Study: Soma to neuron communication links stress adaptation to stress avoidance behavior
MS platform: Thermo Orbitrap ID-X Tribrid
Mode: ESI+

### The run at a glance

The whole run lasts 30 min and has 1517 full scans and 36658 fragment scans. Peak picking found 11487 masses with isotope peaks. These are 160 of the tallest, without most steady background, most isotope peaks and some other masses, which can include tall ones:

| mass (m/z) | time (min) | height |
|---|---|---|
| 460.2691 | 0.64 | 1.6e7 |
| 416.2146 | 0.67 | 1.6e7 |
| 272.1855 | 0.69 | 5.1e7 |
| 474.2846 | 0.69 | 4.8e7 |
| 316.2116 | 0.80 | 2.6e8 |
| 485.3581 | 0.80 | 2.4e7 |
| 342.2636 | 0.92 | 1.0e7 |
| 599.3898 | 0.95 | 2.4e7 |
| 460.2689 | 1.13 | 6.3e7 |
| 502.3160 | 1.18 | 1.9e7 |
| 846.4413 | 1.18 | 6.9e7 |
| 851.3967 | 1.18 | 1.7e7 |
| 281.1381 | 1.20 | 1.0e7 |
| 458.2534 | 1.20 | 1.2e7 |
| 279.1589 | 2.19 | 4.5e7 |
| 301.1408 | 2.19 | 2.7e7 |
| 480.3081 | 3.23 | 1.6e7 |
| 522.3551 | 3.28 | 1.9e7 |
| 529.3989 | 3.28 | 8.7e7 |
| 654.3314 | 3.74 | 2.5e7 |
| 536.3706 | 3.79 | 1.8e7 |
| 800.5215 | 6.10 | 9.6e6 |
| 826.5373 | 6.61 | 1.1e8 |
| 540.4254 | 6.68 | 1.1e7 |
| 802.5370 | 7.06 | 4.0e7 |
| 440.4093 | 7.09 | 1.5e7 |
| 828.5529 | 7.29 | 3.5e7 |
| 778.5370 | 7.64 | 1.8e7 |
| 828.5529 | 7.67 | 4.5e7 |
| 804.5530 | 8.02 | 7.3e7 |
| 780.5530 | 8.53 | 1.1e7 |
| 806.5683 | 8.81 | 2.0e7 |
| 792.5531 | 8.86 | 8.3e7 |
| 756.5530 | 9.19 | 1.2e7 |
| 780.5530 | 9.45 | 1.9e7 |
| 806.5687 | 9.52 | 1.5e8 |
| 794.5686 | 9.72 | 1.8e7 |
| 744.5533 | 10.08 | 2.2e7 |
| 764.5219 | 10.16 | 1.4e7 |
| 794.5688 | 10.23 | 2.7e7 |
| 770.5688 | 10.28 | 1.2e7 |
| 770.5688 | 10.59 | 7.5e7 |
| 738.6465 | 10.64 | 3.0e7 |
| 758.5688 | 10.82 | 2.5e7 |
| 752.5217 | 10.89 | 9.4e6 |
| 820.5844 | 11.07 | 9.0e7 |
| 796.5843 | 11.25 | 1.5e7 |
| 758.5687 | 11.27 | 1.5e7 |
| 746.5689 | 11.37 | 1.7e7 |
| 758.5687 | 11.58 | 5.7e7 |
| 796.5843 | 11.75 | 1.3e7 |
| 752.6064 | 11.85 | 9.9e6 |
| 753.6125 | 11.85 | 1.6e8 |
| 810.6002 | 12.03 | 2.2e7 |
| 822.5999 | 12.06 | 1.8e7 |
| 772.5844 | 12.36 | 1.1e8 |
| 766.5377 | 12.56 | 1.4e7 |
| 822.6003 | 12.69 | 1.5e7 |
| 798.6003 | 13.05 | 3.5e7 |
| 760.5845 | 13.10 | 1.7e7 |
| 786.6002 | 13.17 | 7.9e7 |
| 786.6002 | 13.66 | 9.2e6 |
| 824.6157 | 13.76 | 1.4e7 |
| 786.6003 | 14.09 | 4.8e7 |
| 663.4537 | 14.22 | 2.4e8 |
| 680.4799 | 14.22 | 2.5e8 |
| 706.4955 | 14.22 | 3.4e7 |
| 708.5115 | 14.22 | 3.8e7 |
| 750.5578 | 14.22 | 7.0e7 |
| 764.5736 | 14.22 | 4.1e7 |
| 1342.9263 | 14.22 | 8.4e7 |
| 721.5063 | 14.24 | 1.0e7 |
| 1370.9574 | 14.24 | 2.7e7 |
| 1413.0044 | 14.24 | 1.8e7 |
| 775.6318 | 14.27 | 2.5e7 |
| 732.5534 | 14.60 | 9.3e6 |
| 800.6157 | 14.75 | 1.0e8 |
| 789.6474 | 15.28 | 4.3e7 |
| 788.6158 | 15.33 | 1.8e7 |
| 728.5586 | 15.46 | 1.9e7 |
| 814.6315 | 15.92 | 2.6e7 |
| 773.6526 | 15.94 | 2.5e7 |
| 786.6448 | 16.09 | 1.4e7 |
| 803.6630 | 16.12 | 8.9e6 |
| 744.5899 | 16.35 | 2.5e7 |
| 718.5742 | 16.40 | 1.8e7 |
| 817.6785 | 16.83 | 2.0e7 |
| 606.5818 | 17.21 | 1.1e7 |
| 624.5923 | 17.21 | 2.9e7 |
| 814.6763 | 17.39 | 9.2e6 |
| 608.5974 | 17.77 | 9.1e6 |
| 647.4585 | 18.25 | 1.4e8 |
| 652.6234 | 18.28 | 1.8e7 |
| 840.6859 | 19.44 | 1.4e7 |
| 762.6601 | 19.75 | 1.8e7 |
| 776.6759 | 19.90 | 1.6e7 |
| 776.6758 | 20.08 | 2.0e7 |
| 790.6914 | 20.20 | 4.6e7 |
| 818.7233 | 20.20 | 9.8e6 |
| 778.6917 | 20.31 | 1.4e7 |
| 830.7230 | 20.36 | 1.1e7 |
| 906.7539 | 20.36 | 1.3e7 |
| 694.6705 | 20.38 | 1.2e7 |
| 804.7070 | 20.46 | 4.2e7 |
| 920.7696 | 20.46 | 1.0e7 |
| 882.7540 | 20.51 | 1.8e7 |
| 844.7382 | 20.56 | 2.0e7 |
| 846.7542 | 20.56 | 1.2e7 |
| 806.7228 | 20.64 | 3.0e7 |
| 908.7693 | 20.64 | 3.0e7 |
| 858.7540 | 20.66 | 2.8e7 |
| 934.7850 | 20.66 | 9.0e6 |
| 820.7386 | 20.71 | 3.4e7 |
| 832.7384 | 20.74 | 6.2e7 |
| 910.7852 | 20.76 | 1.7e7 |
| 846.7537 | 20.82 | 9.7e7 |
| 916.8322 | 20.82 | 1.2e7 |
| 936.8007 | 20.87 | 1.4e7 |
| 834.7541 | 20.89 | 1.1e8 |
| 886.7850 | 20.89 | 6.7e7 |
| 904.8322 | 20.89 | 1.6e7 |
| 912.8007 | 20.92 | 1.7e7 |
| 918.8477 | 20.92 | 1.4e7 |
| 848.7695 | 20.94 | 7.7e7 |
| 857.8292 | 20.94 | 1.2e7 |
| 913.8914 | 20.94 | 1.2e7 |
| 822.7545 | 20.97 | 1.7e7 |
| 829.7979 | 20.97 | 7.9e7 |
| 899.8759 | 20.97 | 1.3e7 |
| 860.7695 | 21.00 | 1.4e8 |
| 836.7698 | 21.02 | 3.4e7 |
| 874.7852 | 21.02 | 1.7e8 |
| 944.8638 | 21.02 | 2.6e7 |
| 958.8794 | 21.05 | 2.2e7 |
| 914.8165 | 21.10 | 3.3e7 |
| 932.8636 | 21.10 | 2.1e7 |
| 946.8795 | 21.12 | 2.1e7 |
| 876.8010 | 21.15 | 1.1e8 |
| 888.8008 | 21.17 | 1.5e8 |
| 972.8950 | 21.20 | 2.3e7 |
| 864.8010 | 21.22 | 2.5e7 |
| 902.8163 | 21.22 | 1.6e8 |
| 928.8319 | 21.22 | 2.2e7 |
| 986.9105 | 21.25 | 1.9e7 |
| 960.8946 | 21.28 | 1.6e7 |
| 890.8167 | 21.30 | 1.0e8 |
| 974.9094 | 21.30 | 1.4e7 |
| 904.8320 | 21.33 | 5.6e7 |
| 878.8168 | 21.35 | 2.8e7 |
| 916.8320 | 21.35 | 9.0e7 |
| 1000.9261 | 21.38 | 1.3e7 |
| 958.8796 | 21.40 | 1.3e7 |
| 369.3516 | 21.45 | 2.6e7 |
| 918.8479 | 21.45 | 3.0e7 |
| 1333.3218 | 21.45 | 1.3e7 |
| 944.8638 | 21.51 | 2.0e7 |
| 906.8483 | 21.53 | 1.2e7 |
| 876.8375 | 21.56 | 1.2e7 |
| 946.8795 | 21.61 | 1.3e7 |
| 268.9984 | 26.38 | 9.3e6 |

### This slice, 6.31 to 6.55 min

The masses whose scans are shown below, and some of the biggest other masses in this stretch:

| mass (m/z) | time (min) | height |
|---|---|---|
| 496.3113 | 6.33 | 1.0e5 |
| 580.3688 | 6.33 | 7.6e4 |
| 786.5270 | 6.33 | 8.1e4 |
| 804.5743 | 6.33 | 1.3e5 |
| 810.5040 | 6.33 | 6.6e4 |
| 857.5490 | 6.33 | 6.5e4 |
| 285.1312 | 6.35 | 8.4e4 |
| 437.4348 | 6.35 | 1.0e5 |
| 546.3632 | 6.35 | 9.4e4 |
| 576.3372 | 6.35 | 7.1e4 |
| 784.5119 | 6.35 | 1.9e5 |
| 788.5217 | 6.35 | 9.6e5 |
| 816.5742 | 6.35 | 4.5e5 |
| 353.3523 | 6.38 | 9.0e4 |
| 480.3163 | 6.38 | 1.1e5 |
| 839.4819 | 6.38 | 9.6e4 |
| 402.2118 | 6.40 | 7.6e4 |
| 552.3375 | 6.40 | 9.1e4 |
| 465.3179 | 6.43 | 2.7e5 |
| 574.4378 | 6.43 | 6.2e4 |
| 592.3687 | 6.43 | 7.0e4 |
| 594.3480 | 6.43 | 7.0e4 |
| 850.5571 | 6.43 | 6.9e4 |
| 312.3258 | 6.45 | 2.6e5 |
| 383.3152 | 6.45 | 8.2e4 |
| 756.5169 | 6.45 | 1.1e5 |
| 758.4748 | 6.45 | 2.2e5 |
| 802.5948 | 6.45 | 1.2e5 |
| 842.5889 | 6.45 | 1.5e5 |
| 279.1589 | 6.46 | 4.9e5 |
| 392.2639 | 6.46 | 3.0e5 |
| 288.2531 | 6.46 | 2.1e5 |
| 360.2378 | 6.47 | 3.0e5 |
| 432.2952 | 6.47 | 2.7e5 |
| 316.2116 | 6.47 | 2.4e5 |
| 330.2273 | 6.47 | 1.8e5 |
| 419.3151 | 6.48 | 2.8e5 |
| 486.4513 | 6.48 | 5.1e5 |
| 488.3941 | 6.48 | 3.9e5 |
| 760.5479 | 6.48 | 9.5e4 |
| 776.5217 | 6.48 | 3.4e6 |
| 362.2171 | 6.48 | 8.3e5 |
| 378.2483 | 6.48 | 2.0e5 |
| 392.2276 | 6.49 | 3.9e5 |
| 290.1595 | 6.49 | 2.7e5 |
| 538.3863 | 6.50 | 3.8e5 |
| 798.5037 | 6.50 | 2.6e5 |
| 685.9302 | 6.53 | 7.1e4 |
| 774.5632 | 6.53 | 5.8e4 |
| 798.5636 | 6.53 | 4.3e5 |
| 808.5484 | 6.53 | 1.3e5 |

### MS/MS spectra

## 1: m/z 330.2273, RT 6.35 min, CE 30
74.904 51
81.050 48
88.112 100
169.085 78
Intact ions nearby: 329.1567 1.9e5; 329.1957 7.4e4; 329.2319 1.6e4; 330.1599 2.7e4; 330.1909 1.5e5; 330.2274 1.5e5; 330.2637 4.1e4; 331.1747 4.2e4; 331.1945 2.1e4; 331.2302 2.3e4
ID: Ion formula probably C17H32NO5+. The spectrum may be mixed.

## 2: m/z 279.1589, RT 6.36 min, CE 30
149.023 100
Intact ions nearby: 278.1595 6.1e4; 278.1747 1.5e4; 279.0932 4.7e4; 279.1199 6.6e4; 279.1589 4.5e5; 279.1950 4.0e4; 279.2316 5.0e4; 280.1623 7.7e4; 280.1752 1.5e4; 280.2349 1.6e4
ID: Likely formula C16H22O4 ([M+H]+, ion C16H23O4+). (p = 0.73). Likely class: Benzene and substituted derivatives.
Assigned peaks:
149.023 C8H5O3+
Ranked candidates for C16H22O4 [M+H]+:
Diisobutyl phthalate, CC(C)COC(=O)c1ccccc1C(=O)OCC(C)C 0.26
Dibutyl phthalate, CCCCOC(=O)c1ccccc1C(=O)OCCCC 0.11
not listed 0.63

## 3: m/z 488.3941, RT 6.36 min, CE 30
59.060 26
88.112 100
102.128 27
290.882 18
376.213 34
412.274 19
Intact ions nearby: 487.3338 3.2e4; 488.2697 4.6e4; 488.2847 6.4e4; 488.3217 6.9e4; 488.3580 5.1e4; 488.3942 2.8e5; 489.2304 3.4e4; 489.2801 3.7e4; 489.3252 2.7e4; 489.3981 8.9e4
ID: By mass alone: 102.128 C6H16N+, 88.112 C5H14N+, 59.060 C2H7N2+.

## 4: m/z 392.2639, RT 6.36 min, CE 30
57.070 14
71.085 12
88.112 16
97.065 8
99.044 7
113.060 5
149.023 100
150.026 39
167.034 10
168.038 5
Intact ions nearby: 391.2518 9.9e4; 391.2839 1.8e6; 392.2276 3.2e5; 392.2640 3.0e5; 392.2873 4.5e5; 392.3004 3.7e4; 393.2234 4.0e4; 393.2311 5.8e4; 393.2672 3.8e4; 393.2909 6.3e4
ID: Ion formula probably C19H38NO7+. Another ion of the same compound would help confirm this. (p = 0.79) The spectrum may be mixed.
Assigned peaks:
57.070 C4H9+
71.085 C5H11+
88.112 C5H14N+
97.065 C6H9O+
99.044 C5H7O2+
113.060 C6H9O2+
149.023 C8H5O3+
167.034 C8H7O4+

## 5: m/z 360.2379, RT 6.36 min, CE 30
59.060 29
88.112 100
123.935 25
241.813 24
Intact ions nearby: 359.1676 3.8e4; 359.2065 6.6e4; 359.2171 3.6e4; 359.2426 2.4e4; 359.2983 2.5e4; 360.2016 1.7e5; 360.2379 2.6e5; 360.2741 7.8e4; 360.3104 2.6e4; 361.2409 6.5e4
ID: Ion formula probably C18H34NO6+. This scan alone may not settle the call. (p = 0.78) The spectrum may be mixed.
Assigned peaks:
88.112 C5H14N+

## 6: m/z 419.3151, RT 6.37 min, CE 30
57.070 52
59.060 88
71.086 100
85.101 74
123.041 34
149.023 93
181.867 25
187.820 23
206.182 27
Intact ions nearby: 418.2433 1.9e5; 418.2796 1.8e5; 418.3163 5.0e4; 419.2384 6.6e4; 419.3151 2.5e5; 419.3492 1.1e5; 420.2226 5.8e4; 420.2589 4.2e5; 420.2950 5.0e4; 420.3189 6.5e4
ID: By mass alone: 85.101 C6H13+, 71.086 C5H11+, 59.060 C2H7N2+, 57.070 C4H9+. The spectrum may be mixed.

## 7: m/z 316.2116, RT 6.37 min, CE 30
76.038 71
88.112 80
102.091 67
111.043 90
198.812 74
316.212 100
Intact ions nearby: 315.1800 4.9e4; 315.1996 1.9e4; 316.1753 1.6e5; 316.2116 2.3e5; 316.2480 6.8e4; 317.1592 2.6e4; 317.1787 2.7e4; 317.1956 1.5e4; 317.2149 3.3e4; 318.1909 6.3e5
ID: Ion formula probably C16H30NO5+. This scan alone may not settle the call. (p = 0.83).
Assigned peaks:
88.112 C5H14N+
102.091 C5H12NO+
111.043 C6H7O2+
316.212 precursor

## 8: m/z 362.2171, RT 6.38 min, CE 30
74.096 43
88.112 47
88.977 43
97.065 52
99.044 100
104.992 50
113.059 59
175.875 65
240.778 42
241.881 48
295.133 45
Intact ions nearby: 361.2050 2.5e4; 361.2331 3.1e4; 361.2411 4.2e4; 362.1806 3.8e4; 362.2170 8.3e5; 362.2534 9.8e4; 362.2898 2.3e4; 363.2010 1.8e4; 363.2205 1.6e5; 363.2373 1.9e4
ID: Ion formula probably C17H32NO7+. This scan alone may not settle the call. (p = 0.73).
Assigned peaks:
97.065 C6H9O+
99.044 C5H7O2+
113.059 C6H9O2+

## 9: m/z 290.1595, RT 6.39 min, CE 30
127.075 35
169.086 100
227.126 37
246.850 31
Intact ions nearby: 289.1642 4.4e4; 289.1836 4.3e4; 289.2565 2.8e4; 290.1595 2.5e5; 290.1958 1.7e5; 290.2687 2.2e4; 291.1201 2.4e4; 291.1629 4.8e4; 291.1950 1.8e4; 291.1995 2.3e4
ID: Ion formula probably C13H24NO6+. (p = 0.89).
Assigned peaks:
127.075 C7H11O2+
169.086 C9H13O3+
Ranked candidates for C13H23NO6 [M+H]+:
diethyl 2-[(2S)-4-methyl-1-nitropentan-2-yl]propanedioate, CCOC(=O)C(C(=O)OCC)C(CC(C)C)C[N+](=O)[O-] 0.26
not listed 0.74

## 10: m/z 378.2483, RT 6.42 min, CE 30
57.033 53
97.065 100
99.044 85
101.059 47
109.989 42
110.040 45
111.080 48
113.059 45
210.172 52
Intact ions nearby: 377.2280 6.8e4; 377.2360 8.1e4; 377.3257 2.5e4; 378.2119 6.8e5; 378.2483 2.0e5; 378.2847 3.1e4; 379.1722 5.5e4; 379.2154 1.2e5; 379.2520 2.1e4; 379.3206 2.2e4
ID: The ion is C18H36NO7+. This scan alone may not settle the call. (p = 0.91) The spectrum may be mixed.
Assigned peaks:
57.033 C3H5O+
97.065 C6H9O+
99.044 C5H7O2+
101.059 C5H9O2+
111.080 C7H11O+
113.059 C6H9O2+

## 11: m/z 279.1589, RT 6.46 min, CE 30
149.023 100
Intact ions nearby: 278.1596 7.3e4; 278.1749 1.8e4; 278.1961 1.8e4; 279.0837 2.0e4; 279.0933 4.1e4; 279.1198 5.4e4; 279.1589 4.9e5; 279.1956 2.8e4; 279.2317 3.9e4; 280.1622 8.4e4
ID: Likely formula C16H22O4 ([M+H]+, ion C16H23O4+). (p = 0.73). Likely class: Benzene and substituted derivatives.
Assigned peaks:
149.023 C8H5O3+
Ranked candidates for C16H22O4 [M+H]+:
Diisobutyl phthalate, CC(C)COC(=O)c1ccccc1C(=O)OCC(C)C 0.26
Dibutyl phthalate, CCCCOC(=O)c1ccccc1C(=O)OCCCC 0.12
not listed 0.62

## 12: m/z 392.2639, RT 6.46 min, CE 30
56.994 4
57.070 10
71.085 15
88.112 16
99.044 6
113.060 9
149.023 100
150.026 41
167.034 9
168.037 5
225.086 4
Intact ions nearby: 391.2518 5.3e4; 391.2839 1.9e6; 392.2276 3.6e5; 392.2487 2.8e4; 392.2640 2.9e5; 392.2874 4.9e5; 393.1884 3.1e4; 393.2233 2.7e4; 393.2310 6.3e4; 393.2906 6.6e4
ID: Ion formula probably C19H38NO7+. Another ion of the same compound would help confirm this. (p = 0.86) The spectrum may be mixed.
Assigned peaks:
57.070 C4H9+
71.085 C5H11+
88.112 C5H14N+
99.044 C5H7O2+
113.060 C6H9O2+
149.023 C8H5O3+
167.034 C8H7O4+

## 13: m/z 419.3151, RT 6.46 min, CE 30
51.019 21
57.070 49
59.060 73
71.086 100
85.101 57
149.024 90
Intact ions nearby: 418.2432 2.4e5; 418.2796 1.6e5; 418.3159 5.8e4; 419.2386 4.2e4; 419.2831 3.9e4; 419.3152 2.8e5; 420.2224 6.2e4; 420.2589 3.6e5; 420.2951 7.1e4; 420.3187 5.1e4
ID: By mass alone: 85.101 C6H13+, 71.086 C5H11+, 59.060 C2H7N2+, 57.070 C4H9+.

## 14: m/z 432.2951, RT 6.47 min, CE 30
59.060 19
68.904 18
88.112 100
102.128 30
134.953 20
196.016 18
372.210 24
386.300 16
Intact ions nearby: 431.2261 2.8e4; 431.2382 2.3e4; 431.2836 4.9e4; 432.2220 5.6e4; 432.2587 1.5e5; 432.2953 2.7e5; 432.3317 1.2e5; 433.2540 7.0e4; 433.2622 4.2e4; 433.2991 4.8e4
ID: Ion formula probably C22H42NO7+. This scan alone may not settle the call. (p = 0.71) The spectrum may be mixed.
Assigned peaks:
88.112 C5H14N+
102.128 C6H16N+

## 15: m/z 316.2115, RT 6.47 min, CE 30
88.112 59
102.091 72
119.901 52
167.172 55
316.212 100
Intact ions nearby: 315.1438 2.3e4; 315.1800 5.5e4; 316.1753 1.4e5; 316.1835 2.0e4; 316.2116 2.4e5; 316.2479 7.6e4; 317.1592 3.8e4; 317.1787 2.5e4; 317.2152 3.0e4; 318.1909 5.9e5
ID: Ion formula probably C16H30NO5+. (p = 0.56) The spectrum may be mixed.
Assigned peaks:
88.112 C5H14N+
102.091 C5H12NO+
316.212 precursor

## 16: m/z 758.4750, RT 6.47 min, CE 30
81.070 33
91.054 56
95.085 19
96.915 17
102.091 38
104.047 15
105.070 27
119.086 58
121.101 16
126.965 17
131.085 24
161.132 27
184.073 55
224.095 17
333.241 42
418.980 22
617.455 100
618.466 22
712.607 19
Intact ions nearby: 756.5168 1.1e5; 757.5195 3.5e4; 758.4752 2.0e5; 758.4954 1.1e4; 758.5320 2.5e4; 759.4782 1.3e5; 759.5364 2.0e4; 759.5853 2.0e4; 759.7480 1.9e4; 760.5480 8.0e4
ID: The ion is C43H69NO8P+. (p = 1.00). Likely class: Glycerophospholipids.
Assigned peaks:
81.070 C6H9+
91.054 C7H7+
95.085 C7H11+
102.091 C5H12NO+
105.070 C8H9+
119.086 C9H11+
121.101 C9H13+
131.085 C10H11+
161.132 C12H17+
184.073 C5H15NO4P+
333.241 C21H33O3+
617.455 C41H61O4+

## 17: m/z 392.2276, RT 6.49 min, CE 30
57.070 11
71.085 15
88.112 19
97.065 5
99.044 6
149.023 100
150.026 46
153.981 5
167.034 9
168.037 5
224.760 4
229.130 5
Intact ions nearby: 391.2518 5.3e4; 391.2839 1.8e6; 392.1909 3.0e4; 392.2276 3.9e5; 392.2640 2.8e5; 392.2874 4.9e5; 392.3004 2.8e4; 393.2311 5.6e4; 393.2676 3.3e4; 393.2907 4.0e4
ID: Ion formula probably C18H34NO8+. Another ion of the same compound would help confirm this. (p = 0.57) The spectrum may be mixed.
Assigned peaks:
57.070 C4H9+
71.085 C5H11+
88.112 C5H14N+
97.065 C6H9O+
99.044 C5H7O2+
149.023 C8H5O3+
167.034 C8H7O4+

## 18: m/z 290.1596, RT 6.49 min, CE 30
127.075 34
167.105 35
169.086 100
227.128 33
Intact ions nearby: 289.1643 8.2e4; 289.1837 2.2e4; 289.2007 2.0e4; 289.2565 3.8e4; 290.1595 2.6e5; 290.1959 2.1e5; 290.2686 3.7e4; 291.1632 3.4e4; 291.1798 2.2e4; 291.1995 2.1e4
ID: Ion formula probably C13H24NO6+. (p = 0.85).
Assigned peaks:
127.075 C7H11O2+
167.105 C10H15O2+
169.086 C9H13O3+
227.128 C12H19O4+
Ranked candidates for C13H23NO6 [M+H]+:
diethyl 2-[(2S)-4-methyl-1-nitropentan-2-yl]propanedioate, CCOC(=O)C(C(=O)OCC)C(CC(C)C)C[N+](=O)[O-] 0.18
not listed 0.82

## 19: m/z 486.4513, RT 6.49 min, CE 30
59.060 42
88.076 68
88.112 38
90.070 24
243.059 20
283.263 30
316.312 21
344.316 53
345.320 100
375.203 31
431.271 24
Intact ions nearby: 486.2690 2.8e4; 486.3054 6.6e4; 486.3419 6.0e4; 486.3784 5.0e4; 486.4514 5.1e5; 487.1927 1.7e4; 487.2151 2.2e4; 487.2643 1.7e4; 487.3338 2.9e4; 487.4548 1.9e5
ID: Ion formula probably C29H60NO4+. This scan alone may not settle the call. Some main peaks are unassigned, so the spectrum may be mixed.

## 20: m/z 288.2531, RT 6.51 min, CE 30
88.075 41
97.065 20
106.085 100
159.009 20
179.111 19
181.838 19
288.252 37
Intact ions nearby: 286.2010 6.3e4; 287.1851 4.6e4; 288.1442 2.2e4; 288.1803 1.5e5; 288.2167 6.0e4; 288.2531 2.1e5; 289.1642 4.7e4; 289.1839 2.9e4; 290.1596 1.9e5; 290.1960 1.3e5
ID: [M+H]+ of C16H33NO3; a weak lead is Lauryl diethanolamide, CCCCCCCCCCCC(=O)N(CCO)CCO or something close to it. (p = 0.56) The spectrum may be mixed.
Assigned peaks:
88.075 C4H10NO+
97.065 C6H9O+
106.085 C4H12NO2+
288.252 precursor

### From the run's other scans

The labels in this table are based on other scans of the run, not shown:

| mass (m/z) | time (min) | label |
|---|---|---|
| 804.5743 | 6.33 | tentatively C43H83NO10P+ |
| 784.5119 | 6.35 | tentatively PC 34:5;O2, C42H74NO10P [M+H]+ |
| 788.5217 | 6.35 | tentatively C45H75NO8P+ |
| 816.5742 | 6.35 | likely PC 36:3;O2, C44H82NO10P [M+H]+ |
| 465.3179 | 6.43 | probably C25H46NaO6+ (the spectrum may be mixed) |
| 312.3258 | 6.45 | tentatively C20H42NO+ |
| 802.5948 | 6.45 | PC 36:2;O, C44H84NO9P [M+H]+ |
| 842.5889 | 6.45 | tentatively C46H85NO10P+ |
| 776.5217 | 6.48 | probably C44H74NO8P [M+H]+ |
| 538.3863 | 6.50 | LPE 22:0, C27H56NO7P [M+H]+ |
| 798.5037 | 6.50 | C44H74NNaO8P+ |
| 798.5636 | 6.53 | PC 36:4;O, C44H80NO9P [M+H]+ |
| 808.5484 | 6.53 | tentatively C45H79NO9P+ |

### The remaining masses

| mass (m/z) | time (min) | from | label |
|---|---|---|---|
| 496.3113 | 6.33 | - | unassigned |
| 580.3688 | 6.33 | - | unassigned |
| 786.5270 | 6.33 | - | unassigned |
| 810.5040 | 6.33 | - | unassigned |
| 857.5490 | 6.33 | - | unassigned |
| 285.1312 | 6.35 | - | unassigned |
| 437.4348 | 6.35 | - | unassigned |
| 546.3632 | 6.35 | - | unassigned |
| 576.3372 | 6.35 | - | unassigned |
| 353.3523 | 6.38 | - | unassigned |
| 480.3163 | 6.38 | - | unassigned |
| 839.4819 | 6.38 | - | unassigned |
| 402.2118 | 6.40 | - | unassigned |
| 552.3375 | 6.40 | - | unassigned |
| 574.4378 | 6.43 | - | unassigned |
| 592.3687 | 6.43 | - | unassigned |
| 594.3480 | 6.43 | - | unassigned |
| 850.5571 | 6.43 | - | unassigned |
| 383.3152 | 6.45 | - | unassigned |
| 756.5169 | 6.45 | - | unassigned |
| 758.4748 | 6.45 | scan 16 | C43H69NO8P+ |
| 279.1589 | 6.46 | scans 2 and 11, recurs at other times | probably C16H22O4 [M+H]+ (perhaps background, or a peak's tail) |
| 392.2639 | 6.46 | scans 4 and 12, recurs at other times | tentatively C19H38NO7+ (the spectrum may be mixed) (perhaps background, or a peak's tail) |
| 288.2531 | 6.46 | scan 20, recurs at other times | tentatively Lauryl diethanolamide or an isomer, C16H33NO3 [M+H]+ (the spectrum may be mixed), usually a lab contaminant (perhaps background, or a peak's tail) |
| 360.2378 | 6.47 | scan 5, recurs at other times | tentatively C18H34NO6+ (the spectrum may be mixed) (perhaps background, or a peak's tail) |
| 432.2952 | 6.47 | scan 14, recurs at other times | tentatively C22H42NO7+ (the spectrum may be mixed) (perhaps background, or a peak's tail) |
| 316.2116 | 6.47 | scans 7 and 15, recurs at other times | tentatively C16H30NO5+ (perhaps background, or a peak's tail) |
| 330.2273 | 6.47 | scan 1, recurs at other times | tentatively C17H32NO5+ (the spectrum may be mixed) (perhaps background, or a peak's tail) |
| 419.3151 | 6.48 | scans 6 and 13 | unassigned |
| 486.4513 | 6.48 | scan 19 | tentatively C29H60NO4+ (the spectrum may be mixed) |
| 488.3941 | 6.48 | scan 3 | unassigned |
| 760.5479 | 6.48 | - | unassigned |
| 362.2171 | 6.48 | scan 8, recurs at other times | tentatively C17H32NO7+ (perhaps background, or a peak's tail) |
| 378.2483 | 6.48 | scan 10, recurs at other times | probably C18H36NO7+ (the spectrum may be mixed) (perhaps background, or a peak's tail) |
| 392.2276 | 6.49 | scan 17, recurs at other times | tentatively C18H34NO8+ (the spectrum may be mixed) (perhaps background, or a peak's tail) |
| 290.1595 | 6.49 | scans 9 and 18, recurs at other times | tentatively C13H24NO6+ (perhaps background, or a peak's tail) |
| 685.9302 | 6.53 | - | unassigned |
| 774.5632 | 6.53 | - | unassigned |